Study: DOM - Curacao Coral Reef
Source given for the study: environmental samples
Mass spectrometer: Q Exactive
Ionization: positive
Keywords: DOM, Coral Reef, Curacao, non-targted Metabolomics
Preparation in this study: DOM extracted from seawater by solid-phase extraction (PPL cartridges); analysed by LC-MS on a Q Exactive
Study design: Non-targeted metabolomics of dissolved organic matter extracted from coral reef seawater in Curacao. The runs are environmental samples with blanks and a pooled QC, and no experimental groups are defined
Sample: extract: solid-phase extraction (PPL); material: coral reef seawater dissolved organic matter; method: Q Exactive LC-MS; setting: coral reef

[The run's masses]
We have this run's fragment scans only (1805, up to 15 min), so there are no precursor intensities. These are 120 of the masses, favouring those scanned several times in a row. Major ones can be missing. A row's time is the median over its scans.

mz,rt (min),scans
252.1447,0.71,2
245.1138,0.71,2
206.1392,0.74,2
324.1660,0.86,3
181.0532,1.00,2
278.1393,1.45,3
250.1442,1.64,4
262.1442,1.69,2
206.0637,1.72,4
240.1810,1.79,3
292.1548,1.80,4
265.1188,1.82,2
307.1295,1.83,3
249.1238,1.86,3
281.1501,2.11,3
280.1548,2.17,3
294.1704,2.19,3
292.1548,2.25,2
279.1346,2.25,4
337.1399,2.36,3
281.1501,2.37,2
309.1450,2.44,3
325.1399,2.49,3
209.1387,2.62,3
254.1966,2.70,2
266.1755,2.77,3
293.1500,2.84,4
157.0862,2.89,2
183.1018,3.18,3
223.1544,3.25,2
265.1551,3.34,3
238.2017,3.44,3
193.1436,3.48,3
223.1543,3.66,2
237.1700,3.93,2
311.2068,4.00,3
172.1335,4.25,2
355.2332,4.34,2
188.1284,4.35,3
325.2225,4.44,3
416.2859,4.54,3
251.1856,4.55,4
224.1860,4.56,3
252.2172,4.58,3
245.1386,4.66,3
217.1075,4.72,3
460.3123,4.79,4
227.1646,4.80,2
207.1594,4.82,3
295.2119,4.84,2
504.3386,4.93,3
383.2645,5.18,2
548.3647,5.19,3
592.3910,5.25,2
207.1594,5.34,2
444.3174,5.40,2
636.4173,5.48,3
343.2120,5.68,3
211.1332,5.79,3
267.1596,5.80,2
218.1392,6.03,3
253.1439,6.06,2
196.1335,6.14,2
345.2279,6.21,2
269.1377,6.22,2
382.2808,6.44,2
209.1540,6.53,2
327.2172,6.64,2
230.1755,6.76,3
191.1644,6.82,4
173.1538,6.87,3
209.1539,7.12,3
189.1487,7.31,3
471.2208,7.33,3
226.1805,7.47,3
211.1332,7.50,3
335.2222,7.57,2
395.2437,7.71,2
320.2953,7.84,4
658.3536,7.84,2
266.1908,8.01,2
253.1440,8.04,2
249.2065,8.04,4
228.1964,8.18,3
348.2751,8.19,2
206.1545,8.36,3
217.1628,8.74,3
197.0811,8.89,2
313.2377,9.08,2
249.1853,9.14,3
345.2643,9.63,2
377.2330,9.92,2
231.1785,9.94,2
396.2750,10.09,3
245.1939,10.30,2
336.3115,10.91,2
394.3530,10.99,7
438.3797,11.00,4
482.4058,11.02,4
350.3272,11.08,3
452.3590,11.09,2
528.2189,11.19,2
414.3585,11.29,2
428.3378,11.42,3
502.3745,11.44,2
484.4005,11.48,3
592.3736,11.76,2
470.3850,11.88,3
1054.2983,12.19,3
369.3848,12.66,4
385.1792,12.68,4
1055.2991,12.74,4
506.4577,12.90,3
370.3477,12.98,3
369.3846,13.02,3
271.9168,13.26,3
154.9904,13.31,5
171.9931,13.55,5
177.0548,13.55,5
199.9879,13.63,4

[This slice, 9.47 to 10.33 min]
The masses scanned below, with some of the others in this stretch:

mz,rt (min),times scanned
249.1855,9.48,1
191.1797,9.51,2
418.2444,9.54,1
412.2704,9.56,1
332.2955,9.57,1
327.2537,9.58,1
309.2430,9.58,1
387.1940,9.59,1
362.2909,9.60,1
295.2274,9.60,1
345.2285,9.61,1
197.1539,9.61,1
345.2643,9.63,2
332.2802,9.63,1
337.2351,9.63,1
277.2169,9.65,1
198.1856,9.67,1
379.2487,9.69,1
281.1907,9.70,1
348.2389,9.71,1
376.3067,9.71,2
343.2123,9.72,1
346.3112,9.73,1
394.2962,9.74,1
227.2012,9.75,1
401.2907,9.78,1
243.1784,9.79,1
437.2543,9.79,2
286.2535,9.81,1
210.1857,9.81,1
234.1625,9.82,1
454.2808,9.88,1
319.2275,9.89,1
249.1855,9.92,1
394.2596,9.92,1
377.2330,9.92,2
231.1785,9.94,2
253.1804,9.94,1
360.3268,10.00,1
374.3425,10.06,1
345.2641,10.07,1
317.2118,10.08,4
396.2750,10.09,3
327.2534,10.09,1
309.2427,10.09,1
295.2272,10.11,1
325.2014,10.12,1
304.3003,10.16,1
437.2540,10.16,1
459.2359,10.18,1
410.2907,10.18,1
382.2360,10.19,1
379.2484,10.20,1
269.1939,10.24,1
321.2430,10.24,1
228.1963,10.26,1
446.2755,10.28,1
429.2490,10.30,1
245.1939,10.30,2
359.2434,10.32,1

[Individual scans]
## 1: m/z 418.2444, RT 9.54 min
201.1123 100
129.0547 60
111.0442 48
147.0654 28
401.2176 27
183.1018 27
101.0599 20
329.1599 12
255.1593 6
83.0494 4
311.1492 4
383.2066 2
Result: Level 3: C20H32O8 | [M+NH4]+ | (AA-BD)2 cylic or isomer | O=C1CCCCC(=O)OCCCCOC(=O)CCCCC(=O)OCCCCO1.
Peaks:
- 83.0494 C5H7O+
- 101.0599 C5H9O2+
- 111.0442 C6H7O2+
- 129.0547 C6H9O3+
- 147.0654 C6H11O4+
- 183.1018 C10H15O3+
- 201.1123 C10H17O4+
- 255.1593 C14H23O4+
- 401.2176 C20H33O8+

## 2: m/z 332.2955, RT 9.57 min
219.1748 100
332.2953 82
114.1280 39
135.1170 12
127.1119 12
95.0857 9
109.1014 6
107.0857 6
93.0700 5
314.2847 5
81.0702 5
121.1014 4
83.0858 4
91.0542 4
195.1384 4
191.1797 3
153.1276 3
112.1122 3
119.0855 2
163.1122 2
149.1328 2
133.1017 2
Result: C22H38NO+; most likely C22H37NO as [M+H]+. No structure assigned. Estimated probability 0.84.
Peaks:
- 81.0702 C6H9+
- 93.0700 C7H9+
- 95.0857 C7H11+
- 107.0857 C8H11+
- 109.1014 C8H13+
- 114.1280 C7H16N+
- 127.1119 C8H15O+
- 135.1170 C10H15+
- 219.1748 C15H23O+
- 314.2847 C22H36N+
- 332.2953 C22H38NO+ precursor

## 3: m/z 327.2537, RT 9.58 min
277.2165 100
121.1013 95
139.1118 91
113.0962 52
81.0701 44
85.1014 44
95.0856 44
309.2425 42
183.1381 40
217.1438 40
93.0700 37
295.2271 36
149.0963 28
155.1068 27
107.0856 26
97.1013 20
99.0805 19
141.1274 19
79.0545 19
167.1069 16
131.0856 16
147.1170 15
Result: C19H35O4+; most likely C19H34O4 as [M+H]+. No structure assigned. Estimated probability 0.95. Class: Fatty Acyls.
Peaks:
- 79.0545 C6H7+
- 81.0701 C6H9+
- 85.1014 C6H13+
- 93.0700 C7H9+
- 95.0856 C7H11+
- 97.1013 C7H13+
- 99.0805 C6H11O+
- 107.0856 C8H11+
- 113.0962 C7H13O+
- 121.1013 C9H13+
- 131.0856 C10H11+
- 139.1118 C9H15O+
- 141.1274 C9H17O+
- 147.1170 C11H15+
- 149.0963 C10H13O+
- 155.1068 C9H15O2+
- 167.1069 C10H15O2+
- 183.1381 C11H19O2+
- 217.1438 C11H21O4+
- 277.2165 C18H29O2+
- 295.2271 C18H31O3+
- 309.2425 C19H33O3+

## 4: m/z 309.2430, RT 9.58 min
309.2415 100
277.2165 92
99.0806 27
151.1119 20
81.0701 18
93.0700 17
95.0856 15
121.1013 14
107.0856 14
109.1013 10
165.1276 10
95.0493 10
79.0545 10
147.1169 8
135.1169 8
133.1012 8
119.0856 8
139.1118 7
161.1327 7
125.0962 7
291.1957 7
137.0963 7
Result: Comes out with scan 3, and the two masses fit one molecule, C19H34O4, as [M+H]+ there and [M+H-H2O]+ here. So this ion is probably C19H33O3+.
Peaks:
- 79.0545 C6H7+
- 81.0701 C6H9+
- 93.0700 C7H9+
- 95.0493 C6H7O+
- 95.0856 C7H11+
- 99.0806 C6H11O+
- 107.0856 C8H11+
- 109.1013 C8H13+
- 119.0856 C9H11+
- 121.1013 C9H13+
- 125.0962 C8H13O+
- 133.1012 C10H13+
- 135.1169 C10H15+
- 137.0963 C9H13O+
- 139.1118 C9H15O+
- 147.1169 C11H15+
- 151.1119 C10H15O+
- 161.1327 C12H17+
- 165.1276 C11H17O+
- 277.2165 C18H29O2+
- 309.2415 C19H33O3+ precursor

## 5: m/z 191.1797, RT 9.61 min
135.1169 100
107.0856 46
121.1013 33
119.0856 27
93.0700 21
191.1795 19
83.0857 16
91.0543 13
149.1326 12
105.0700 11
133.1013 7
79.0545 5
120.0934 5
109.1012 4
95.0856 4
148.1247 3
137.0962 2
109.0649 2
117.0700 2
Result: Ion formula C14H23+; adduct and structure open. Possibly formed in the source. Estimated probability 1.00.
Peaks:
- 79.0545 C6H7+
- 83.0857 C6H11+
- 91.0543 C7H7+
- 93.0700 C7H9+
- 95.0856 C7H11+
- 105.0700 C8H9+
- 107.0856 C8H11+
- 109.1012 C8H13+
- 119.0856 C9H11+
- 121.1013 C9H13+
- 133.1013 C10H13+
- 135.1169 C10H15+
- 149.1326 C11H17+
- 191.1795 C14H23+ precursor

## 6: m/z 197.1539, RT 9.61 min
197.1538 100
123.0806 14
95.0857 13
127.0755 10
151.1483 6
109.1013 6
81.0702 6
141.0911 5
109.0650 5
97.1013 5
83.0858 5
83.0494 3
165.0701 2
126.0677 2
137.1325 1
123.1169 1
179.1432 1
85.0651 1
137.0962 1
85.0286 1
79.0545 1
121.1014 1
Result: Ion formula C12H21O2+; adduct and structure open. Estimated probability 1.00.
Peaks:
- 79.0545 C6H7+
- 81.0702 C6H9+
- 83.0494 C5H7O+
- 83.0858 C6H11+
- 85.0286 C4H5O2+
- 85.0651 C5H9O+
- 95.0857 C7H11+
- 97.1013 C7H13+
- 109.0650 C7H9O+
- 109.1013 C8H13+
- 121.1014 C9H13+
- 123.0806 C8H11O+
- 123.1169 C9H15+
- 127.0755 C7H11O2+
- 137.0962 C9H13O+
- 137.1325 C10H17+
- 141.0911 C8H13O2+
- 151.1483 C11H19+
- 179.1432 C12H19O+
- 197.1538 C12H21O2+ precursor

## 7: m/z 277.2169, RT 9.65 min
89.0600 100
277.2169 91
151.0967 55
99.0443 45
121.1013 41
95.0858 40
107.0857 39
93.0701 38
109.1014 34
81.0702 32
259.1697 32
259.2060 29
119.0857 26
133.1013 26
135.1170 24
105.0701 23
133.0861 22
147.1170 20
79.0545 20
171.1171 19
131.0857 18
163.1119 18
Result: Ion formula C18H29O2+; adduct and structure open. Estimated probability 1.00.
Peaks:
- 79.0545 C6H7+
- 81.0702 C6H9+
- 93.0701 C7H9+
- 95.0858 C7H11+
- 99.0443 C5H7O2+
- 105.0701 C8H9+
- 107.0857 C8H11+
- 109.1014 C8H13+
- 119.0857 C9H11+
- 121.1013 C9H13+
- 131.0857 C10H11+
- 133.1013 C10H13+
- 135.1170 C10H15+
- 147.1170 C11H15+
- 163.1119 C11H15O+
- 259.2060 C18H27O+
- 277.2169 C18H29O2+ precursor

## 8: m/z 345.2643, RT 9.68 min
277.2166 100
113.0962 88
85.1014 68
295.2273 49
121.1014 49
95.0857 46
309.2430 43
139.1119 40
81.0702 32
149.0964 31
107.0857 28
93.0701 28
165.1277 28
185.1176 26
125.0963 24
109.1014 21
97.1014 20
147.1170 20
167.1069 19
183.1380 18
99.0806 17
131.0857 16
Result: Tentatively the lipid FA 18:1;O3 methyl ester (C19H36O5, [M+H]+). Estimated probability 0.54.
Peaks:
- 81.0702 C6H9+
- 85.1014 C6H13+
- 93.0701 C7H9+
- 95.0857 C7H11+
- 97.1014 C7H13+
- 99.0806 C6H11O+
- 107.0857 C8H11+
- 109.1014 C8H13+
- 113.0962 C7H13O+
- 121.1014 C9H13+
- 125.0963 C8H13O+
- 131.0857 C10H11+
- 139.1119 C9H15O+
- 147.1170 C11H15+
- 149.0964 C10H13O+
- 165.1277 C11H17O+
- 167.1069 C10H15O2+
- 183.1380 C11H19O2+
- 185.1176 C10H17O3+
- 277.2166 C18H29O2+
- 295.2273 C18H31O3+
- 309.2430 C19H33O3+

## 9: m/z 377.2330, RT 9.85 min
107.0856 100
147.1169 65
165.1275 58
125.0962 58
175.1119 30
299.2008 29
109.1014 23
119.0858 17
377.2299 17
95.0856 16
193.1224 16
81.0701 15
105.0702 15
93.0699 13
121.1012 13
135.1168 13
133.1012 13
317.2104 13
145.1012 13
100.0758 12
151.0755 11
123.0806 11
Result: Ion formula C22H33O5+; adduct and structure open. Estimated probability 1.00.
Peaks:
- 81.0701 C6H9+
- 93.0699 C7H9+
- 95.0856 C7H11+
- 105.0702 C8H9+
- 107.0856 C8H11+
- 109.1014 C8H13+
- 119.0858 C9H11+
- 121.1012 C9H13+
- 123.0806 C8H11O+
- 125.0962 C8H13O+
- 133.1012 C10H13+
- 135.1168 C10H15+
- 145.1012 C11H13+
- 147.1169 C11H15+
- 151.0755 C9H11O2+
- 165.1275 C11H17O+
- 175.1119 C12H15O+
- 193.1224 C12H17O2+
- 299.2008 C20H27O2+
- 317.2104 C20H29O3+
- 377.2299 C22H33O5+ precursor

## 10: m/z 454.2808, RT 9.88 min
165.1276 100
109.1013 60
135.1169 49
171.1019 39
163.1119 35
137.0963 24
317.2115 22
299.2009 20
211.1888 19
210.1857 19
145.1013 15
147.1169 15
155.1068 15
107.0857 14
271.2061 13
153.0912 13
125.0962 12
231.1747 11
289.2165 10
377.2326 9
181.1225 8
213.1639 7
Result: C24H40NO7+; most likely C24H36O7 as [M+NH4]+. No structure assigned. Estimated probability 0.97.
Peaks:
- 107.0857 C8H11+
- 109.1013 C8H13+
- 125.0962 C8H13O+
- 135.1169 C10H15+
- 137.0963 C9H13O+
- 145.1013 C11H13+
- 147.1169 C11H15+
- 153.0912 C9H13O2+
- 155.1068 C9H15O2+
- 163.1119 C11H15O+
- 165.1276 C11H17O+
- 171.1019 C9H15O3+
- 181.1225 C11H17O2+
- 210.1857 C13H24NO+
- 213.1639 C16H21+
- 231.1747 C16H23O+
- 271.2061 C19H27O+
- 289.2165 C19H29O2+
- 317.2115 C20H29O3+
- 377.2326 C22H33O5+

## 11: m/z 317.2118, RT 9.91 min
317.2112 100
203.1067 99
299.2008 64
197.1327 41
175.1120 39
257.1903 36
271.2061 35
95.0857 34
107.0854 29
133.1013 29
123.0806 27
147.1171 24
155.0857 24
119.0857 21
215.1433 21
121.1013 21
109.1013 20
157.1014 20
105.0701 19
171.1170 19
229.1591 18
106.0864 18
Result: Ion formula C20H29O3+; adduct and structure open. Estimated probability 1.00.
Peaks:
- 95.0857 C7H11+
- 105.0701 C8H9+
- 107.0854 C8H11+
- 109.1013 C8H13+
- 119.0857 C9H11+
- 121.1013 C9H13+
- 123.0806 C8H11O+
- 133.1013 C10H13+
- 147.1171 C11H15+
- 155.0857 C12H11+
- 157.1014 C12H13+
- 171.1170 C13H15+
- 175.1120 C12H15O+
- 197.1327 C15H17+
- 203.1067 C13H15O2+
- 215.1433 C15H19O+
- 229.1591 C16H21O+
- 257.1903 C18H25O+
- 271.2061 C19H27O+
- 299.2008 C20H27O2+
- 317.2112 C20H29O3+ precursor

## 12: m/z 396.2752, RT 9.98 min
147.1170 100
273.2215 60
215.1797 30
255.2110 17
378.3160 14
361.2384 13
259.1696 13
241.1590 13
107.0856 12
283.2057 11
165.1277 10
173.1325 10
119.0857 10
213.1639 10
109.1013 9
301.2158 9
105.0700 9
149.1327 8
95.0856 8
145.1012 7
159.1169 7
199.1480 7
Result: C22H38NO5+; most likely C22H34O5 as [M+NH4]+. No structure assigned. Estimated probability 0.97.
Peaks:
- 95.0856 C7H11+
- 105.0700 C8H9+
- 107.0856 C8H11+
- 109.1013 C8H13+
- 119.0857 C9H11+
- 145.1012 C11H13+
- 147.1170 C11H15+
- 149.1327 C11H17+
- 159.1169 C12H15+
- 165.1277 C11H17O+
- 173.1325 C13H17+
- 199.1480 C15H19+
- 213.1639 C16H21+
- 215.1797 C16H23+
- 255.2110 C19H27+
- 273.2215 C19H29O+
- 283.2057 C20H27O+
- 301.2158 C20H29O2+
- 361.2384 C22H33O4+

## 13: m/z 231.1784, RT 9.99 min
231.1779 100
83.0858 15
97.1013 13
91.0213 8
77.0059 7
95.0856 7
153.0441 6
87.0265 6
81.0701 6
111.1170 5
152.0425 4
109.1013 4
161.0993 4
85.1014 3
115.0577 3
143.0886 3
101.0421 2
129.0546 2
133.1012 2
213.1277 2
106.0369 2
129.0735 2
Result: C13H27OS+; most likely C13H26OS as [M+H]+. No structure assigned. Estimated probability 0.93.
Peaks:
- 77.0059 C2H5OS+
- 81.0701 C6H9+
- 83.0858 C6H11+
- 85.1014 C6H13+
- 87.0265 C4H7S+
- 91.0213 C3H7OS+
- 95.0856 C7H11+
- 97.1013 C7H13+
- 101.0421 C5H9S+
- 109.1013 C8H13+
- 111.1170 C8H15+
- 115.0577 C6H11S+
- 129.0735 C7H13S+
- 143.0886 C8H15S+
- 161.0993 C8H17OS+
- 231.1779 C13H27OS+ precursor

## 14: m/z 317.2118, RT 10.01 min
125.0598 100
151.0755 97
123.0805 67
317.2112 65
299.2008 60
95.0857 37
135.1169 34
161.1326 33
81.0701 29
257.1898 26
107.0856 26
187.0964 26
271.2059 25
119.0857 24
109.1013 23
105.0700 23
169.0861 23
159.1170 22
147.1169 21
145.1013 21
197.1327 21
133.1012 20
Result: Level 3: related to the [M+H]+ ion of nandrolone, CC12CCC3C4=C(CCC3C1CCC2O)CC(=O)CC4, with +C2H2O (+42.0106 Da). 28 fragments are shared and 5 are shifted. Likely C20H28O3, observed as [M+H]+. The scaffold is a hypothesis.
Peaks:
- 81.0701 C6H9+
- 95.0857 C7H11+
- 105.0700 C8H9+
- 107.0856 C8H11+
- 109.1013 C8H13+
- 119.0857 C9H11+
- 123.0805 C8H11O+
- 125.0598 C7H9O2+
- 133.1012 C10H13+
- 135.1169 C10H15+
- 145.1013 C11H13+
- 147.1169 C11H15+
- 151.0755 C9H11O2+
- 159.1170 C12H15+
- 161.1326 C12H17+
- 197.1327 C15H17+
- 257.1898 C18H25O+
- 299.2008 C20H27O2+
- 317.2112 C20H29O3+ precursor

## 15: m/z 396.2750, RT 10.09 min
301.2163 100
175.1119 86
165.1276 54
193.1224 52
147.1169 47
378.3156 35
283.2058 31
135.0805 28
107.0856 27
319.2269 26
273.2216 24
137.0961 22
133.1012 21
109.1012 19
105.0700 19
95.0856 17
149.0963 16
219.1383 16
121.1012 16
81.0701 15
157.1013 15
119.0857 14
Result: C22H38NO5+; most likely C22H34O5 as [M+NH4]+. No structure assigned. Estimated probability 0.95.
Peaks:
- 81.0701 C6H9+
- 95.0856 C7H11+
- 105.0700 C8H9+
- 107.0856 C8H11+
- 109.1012 C8H13+
- 119.0857 C9H11+
- 121.1012 C9H13+
- 133.1012 C10H13+
- 135.0805 C9H11O+
- 137.0961 C9H13O+
- 147.1169 C11H15+
- 149.0963 C10H13O+
- 157.1013 C12H13+
- 165.1276 C11H17O+
- 175.1119 C12H15O+
- 193.1224 C12H17O2+
- 219.1383 C14H19O2+
- 273.2216 C19H29O+
- 283.2058 C20H27O+
- 301.2163 C20H29O2+
- 319.2269 C20H31O3+

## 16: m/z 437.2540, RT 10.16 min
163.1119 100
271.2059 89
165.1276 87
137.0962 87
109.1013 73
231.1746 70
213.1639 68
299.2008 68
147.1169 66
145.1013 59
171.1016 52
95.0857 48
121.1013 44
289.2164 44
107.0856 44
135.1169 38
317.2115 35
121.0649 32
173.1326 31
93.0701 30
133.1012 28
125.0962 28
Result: C24H37O7+; most likely C24H36O7 as [M+H]+. No structure assigned. Estimated probability 0.71.
Peaks:
- 93.0701 C7H9+
- 95.0857 C7H11+
- 107.0856 C8H11+
- 109.1013 C8H13+
- 121.0649 C8H9O+
- 121.1013 C9H13+
- 125.0962 C8H13O+
- 133.1012 C10H13+
- 135.1169 C10H15+
- 137.0962 C9H13O+
- 145.1013 C11H13+
- 147.1169 C11H15+
- 163.1119 C11H15O+
- 165.1276 C11H17O+
- 171.1016 C9H15O3+
- 173.1326 C13H17+
- 213.1639 C16H21+
- 231.1746 C16H23O+
- 271.2059 C19H27O+
- 289.2164 C19H29O2+
- 299.2008 C20H27O2+
- 317.2115 C20H29O3+

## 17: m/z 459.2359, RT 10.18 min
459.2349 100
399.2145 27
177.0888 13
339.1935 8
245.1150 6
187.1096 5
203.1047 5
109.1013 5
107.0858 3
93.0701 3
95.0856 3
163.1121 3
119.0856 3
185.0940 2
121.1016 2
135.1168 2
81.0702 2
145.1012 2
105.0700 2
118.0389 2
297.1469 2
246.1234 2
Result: Appears at about the same time as scan 16, and the two masses fit one molecule, C24H36O7, as [M+H]+ there and [M+Na]+ here. So this ion is probably C24H36NaO7+.
Peaks:
- 81.0702 C6H9+
- 93.0701 C7H9+
- 95.0856 C7H11+
- 105.0700 C8H9+
- 107.0858 C8H11+
- 109.1013 C8H13+
- 119.0856 C9H11+
- 121.1016 C9H13+
- 135.1168 C10H15+
- 145.1012 C11H13+
- 163.1121 C11H15O+
- 177.0888 C9H14NaO2+
- 185.0940 C11H14NaO+
- 187.1096 C11H16NaO+
- 203.1047 C11H16NaO2+
- 245.1150 C13H18NaO3+
- 297.1469 C17H22NaO3+
- 339.1935 C20H28NaO3+
- 399.2145 C22H32NaO5+
- 459.2349 C24H36NaO7+ precursor

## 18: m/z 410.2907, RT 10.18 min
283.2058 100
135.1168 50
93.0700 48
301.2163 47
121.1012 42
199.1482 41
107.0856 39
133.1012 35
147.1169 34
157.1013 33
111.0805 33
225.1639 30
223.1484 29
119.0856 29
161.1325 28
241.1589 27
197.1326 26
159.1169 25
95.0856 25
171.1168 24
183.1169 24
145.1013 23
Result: C23H40NO5+; most likely C23H36O5 as [M+NH4]+. No structure assigned. Estimated probability 0.96.
Peaks:
- 93.0700 C7H9+
- 95.0856 C7H11+
- 107.0856 C8H11+
- 111.0805 C7H11O+
- 119.0856 C9H11+
- 121.1012 C9H13+
- 133.1012 C10H13+
- 135.1168 C10H15+
- 145.1013 C11H13+
- 147.1169 C11H15+
- 157.1013 C12H13+
- 159.1169 C12H15+
- 161.1325 C12H17+
- 171.1168 C13H15+
- 183.1169 C14H15+
- 197.1326 C15H17+
- 199.1482 C15H19+
- 223.1484 C17H19+
- 225.1639 C17H21+
- 283.2058 C20H27O+
- 301.2163 C20H29O2+

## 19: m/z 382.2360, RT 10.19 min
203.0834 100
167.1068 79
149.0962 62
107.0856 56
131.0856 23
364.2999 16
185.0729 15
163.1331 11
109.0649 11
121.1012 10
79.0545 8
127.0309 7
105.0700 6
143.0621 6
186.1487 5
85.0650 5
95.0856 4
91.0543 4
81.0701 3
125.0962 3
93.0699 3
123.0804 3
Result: Fragments with one fitting formula: 167.1068 C10H15O2+, 163.1331 C8H19O3+, 149.0962 C10H13O+, 131.0856 C10H11+, 121.1012 C9H13+, 109.0649 C7H9O+, 107.0856 C8H11+, 105.0700 C8H9+, 79.0545 C6H7+. Candidate ion formulas, none certain: C17H37NO6P+ 0.11.

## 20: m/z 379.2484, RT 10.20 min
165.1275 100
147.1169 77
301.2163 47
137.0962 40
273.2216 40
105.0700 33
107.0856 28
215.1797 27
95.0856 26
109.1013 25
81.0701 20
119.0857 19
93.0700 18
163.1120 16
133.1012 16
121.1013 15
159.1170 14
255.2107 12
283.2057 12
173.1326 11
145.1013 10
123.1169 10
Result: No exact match. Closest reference: Guanacastepene E, CC(=O)OC1C(=O)C2C3OCC4=C3C(C)(CCC4O)CCC2(C)C1C(C)C ([M+H]+ 377.2323), shifted by +2.0157 (+H2). 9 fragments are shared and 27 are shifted. So [M+H]+ of C22H34O5. Treat the relationship as a lead only.
Peaks:
- 81.0701 C6H9+
- 93.0700 C7H9+
- 95.0856 C7H11+
- 105.0700 C8H9+
- 107.0856 C8H11+
- 109.1013 C8H13+
- 119.0857 C9H11+
- 121.1013 C9H13+
- 123.1169 C9H15+
- 133.1012 C10H13+
- 137.0962 C9H13O+
- 145.1013 C11H13+
- 147.1169 C11H15+
- 159.1170 C12H15+
- 163.1120 C11H15O+
- 165.1275 C11H17O+
- 255.2107 C19H27+
- 273.2216 C19H29O+
- 283.2057 C20H27O+
- 301.2163 C20H29O2+

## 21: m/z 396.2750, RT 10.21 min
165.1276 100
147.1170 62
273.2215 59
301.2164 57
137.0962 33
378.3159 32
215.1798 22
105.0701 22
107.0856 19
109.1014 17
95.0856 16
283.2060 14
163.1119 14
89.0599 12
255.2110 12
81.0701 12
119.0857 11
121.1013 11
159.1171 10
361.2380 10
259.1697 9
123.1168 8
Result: C22H38NO5+; most likely C22H34O5 as [M+NH4]+. No structure assigned. Estimated probability 0.99.
Peaks:
- 81.0701 C6H9+
- 95.0856 C7H11+
- 105.0701 C8H9+
- 107.0856 C8H11+
- 109.1014 C8H13+
- 119.0857 C9H11+
- 121.1013 C9H13+
- 123.1168 C9H15+
- 137.0962 C9H13O+
- 147.1170 C11H15+
- 159.1171 C12H15+
- 163.1119 C11H15O+
- 165.1276 C11H17O+
- 215.1798 C16H23+
- 255.2110 C19H27+
- 273.2215 C19H29O+
- 283.2060 C20H27O+
- 301.2164 C20H29O2+
- 361.2380 C22H33O4+

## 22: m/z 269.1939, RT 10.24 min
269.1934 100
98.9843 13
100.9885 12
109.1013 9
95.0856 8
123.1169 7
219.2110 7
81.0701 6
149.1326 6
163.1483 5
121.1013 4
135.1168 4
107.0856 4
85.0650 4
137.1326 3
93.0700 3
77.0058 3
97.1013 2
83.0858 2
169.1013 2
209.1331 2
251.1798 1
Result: Fragments with one fitting formula: 163.1483 C12H19+, 149.1326 C11H17+, 137.1326 C10H17+, 135.1168 C10H15+, 123.1169 C9H15+, 121.1013 C9H13+, 109.1013 C8H13+, 107.0856 C8H11+, 97.1013 C7H13+, 95.0856 C7H11+, 93.0700 C7H9+, 85.0650 C5H9O+, 83.0858 C6H11+, 81.0701 C6H9+.

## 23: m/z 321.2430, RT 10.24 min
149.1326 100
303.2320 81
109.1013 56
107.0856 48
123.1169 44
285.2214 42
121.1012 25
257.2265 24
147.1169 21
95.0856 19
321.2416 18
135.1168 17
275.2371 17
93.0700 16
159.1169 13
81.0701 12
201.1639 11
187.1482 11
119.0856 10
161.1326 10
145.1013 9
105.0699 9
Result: Ion formula C20H33O3+; adduct and structure open. Estimated probability 1.00. Class: Prenol lipids.
Peaks:
- 81.0701 C6H9+
- 93.0700 C7H9+
- 95.0856 C7H11+
- 105.0699 C8H9+
- 107.0856 C8H11+
- 109.1013 C8H13+
- 119.0856 C9H11+
- 121.1012 C9H13+
- 123.1169 C9H15+
- 135.1168 C10H15+
- 145.1013 C11H13+
- 147.1169 C11H15+
- 149.1326 C11H17+
- 159.1169 C12H15+
- 161.1326 C12H17+
- 187.1482 C14H19+
- 201.1639 C15H21+
- 257.2265 C19H29+
- 275.2371 C19H31O+
- 285.2214 C20H29O+
- 303.2320 C20H31O2+
- 321.2416 C20H33O3+ precursor

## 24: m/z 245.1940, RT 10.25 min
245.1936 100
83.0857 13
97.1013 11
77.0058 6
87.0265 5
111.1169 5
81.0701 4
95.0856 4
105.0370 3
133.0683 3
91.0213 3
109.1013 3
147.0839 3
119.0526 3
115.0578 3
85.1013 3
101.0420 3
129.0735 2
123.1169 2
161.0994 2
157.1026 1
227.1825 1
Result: C14H29OS+; most likely C14H28OS as [M+H]+. No structure assigned. Estimated probability 0.90.
Peaks:
- 77.0058 C2H5OS+
- 81.0701 C6H9+
- 83.0857 C6H11+
- 85.1013 C6H13+
- 87.0265 C4H7S+
- 91.0213 C3H7OS+
- 95.0856 C7H11+
- 97.1013 C7H13+
- 101.0420 C5H9S+
- 105.0370 C4H9OS+
- 109.1013 C8H13+
- 111.1169 C8H15+
- 115.0578 C6H11S+
- 119.0526 C5H11OS+
- 123.1169 C9H15+
- 129.0735 C7H13S+
- 133.0683 C6H13OS+
- 147.0839 C7H15OS+
- 161.0994 C8H17OS+
- 227.1825 C14H27S+
- 245.1936 C14H29OS+ precursor

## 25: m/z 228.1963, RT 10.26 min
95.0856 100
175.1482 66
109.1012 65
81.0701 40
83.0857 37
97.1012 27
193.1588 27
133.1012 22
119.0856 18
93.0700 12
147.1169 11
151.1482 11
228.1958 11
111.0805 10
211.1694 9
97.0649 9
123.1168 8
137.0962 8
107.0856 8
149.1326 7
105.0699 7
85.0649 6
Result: Ion formula C13H26NO2+; adduct and structure open. Estimated probability 1.00. Class: Fatty Acyls.
Peaks:
- 81.0701 C6H9+
- 83.0857 C6H11+
- 85.0649 C5H9O+
- 93.0700 C7H9+
- 95.0856 C7H11+
- 97.0649 C6H9O+
- 97.1012 C7H13+
- 105.0699 C8H9+
- 107.0856 C8H11+
- 109.1012 C8H13+
- 111.0805 C7H11O+
- 119.0856 C9H11+
- 123.1168 C9H15+
- 133.1012 C10H13+
- 147.1169 C11H15+
- 149.1326 C11H17+
- 151.1482 C11H19+
- 175.1482 C13H19+
- 193.1588 C13H21O+
- 211.1694 C13H23O2+
- 228.1958 C13H26NO2+ precursor

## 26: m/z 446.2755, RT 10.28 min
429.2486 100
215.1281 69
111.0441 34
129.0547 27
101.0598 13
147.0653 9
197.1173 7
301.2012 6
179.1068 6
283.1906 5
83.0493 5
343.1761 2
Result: Ion formula C22H40NO8+; adduct and structure open. Estimated probability 1.00.
Peaks:
- 83.0493 C5H7O+
- 101.0598 C5H9O2+
- 111.0441 C6H7O2+
- 129.0547 C6H9O3+
- 147.0653 C6H11O4+
- 179.1068 C11H15O2+
- 197.1173 C11H17O3+
- 215.1281 C11H19O4+
- 283.1906 C16H27O4+
- 301.2012 C16H29O5+
- 429.2486 C22H37O8+

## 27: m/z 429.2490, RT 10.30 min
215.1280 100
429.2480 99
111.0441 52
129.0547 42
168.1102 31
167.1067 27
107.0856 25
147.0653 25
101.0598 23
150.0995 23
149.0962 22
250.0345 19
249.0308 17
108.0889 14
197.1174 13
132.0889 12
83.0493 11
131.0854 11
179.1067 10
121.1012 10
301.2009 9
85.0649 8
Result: Ion formula C22H37O8+; adduct and structure open. Estimated probability 0.99.
Peaks:
- 83.0493 C5H7O+
- 85.0649 C5H9O+
- 101.0598 C5H9O2+
- 107.0856 C8H11+
- 111.0441 C6H7O2+
- 121.1012 C9H13+
- 129.0547 C6H9O3+
- 131.0854 C10H11+
- 147.0653 C6H11O4+
- 149.0962 C10H13O+
- 167.1067 C10H15O2+
- 179.1067 C11H15O2+
- 197.1174 C11H17O3+
- 215.1280 C11H19O4+
- 301.2009 C16H29O5+
- 429.2480 C22H37O8+ precursor

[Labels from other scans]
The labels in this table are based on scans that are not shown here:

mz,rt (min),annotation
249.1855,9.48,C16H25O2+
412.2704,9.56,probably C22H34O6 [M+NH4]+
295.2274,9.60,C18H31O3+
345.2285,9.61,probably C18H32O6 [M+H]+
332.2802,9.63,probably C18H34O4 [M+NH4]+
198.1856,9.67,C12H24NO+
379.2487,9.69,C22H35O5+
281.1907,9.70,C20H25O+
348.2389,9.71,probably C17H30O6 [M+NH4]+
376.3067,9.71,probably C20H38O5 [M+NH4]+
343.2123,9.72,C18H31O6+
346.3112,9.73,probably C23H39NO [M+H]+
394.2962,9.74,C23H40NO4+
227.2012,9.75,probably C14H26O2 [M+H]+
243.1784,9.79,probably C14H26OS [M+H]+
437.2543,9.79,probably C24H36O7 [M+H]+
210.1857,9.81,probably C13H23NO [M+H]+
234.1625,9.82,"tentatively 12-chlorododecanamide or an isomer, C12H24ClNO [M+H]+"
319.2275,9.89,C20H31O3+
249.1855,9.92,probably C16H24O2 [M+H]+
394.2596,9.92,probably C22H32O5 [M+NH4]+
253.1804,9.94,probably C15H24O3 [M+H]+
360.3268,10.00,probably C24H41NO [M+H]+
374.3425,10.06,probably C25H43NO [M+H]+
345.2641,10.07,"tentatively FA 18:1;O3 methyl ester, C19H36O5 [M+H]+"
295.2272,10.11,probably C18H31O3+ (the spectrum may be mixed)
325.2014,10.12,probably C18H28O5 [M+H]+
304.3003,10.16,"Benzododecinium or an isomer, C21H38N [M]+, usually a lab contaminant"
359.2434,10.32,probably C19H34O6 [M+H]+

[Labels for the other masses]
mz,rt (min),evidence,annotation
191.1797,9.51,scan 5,C14H23+
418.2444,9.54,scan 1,"tentatively (AA-BD)2 cylic or an isomer, C20H32O8 [M+NH4]+, usually a lab contaminant"
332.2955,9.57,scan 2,probably C22H37NO [M+H]+
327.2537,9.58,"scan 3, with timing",probably [M+H-H2O]+ of the molecule that gives 345.2643 (tentatively FA 18:1;O3 methyl ester)
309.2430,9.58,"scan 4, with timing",probably [M+H-2H2O]+ of the molecule that gives 345.2643 (tentatively FA 18:1;O3 methyl ester)
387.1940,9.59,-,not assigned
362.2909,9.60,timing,probably [M+NH4]+ of the molecule that gives 345.2643 (tentatively FA 18:1;O3 methyl ester)
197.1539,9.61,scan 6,C12H21O2+
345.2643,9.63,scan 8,"tentatively FA 18:1;O3 methyl ester, C19H36O5 [M+H]+"
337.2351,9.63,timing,probably [M+Na]+ of the molecule that gives 332.2802 (C18H34O4)
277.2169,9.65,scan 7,C18H29O2+
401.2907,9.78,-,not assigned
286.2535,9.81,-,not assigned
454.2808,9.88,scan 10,probably C24H36O7 [M+NH4]+
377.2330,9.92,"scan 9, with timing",probably [M+H]+ of the molecule that gives 394.2596 (C22H32O5)
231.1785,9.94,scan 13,probably C13H26OS [M+H]+
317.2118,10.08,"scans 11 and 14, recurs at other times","probably C20H28O3 [M+H]+ (perhaps background, or a peak's tail)"
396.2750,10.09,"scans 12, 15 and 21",probably C22H34O5 [M+NH4]+
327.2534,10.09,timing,probably [M+H-H2O]+ of the molecule that gives 345.2641 (tentatively FA 18:1;O3 methyl ester)
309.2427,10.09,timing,probably [M+H-2H2O]+ of the molecule that gives 345.2641 (tentatively FA 18:1;O3 methyl ester)
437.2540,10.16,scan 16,probably C24H36O7 [M+H]+
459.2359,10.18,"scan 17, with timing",probably [M+Na]+ of the molecule that gives 437.2540 (C24H36O7)
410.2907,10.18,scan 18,probably C23H36O5 [M+NH4]+
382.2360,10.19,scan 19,not assigned
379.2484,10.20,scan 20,probably C22H34O5 [M+H]+
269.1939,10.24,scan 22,not assigned
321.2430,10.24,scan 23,C20H33O3+
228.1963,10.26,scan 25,C13H26NO2+
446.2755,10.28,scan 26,C22H40NO8+
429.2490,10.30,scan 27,C22H37O8+
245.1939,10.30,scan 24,probably C14H28OS [M+H]+

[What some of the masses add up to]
- At 9.63 min, 4 masses probably come from one molecule, tentatively FA 18:1;O3 methyl ester (C19H36O5): 345.2643 [M+H]+, 362.2909 [M+NH4]+, 327.2537 [M+H-H2O]+ and 309.2430 [M+H-2H2O]+.
- At 9.63 min, 2 masses probably come from one molecule, C18H34O4: 332.2802 [M+NH4]+ and 337.2351 [M+Na]+.
- At 9.92 min, 2 masses probably come from one molecule, C22H32O5: 394.2596 [M+NH4]+ and 377.2330 [M+H]+.
- At 10.07 min, 3 masses probably come from one molecule, tentatively FA 18:1;O3 methyl ester (C19H36O5): 345.2641 [M+H]+, 327.2534 [M+H-H2O]+ and 309.2427 [M+H-2H2O]+.
- At 10.16 min, 2 masses probably come from one molecule, C24H36O7: 437.2540 [M+H]+ and 459.2359 [M+Na]+.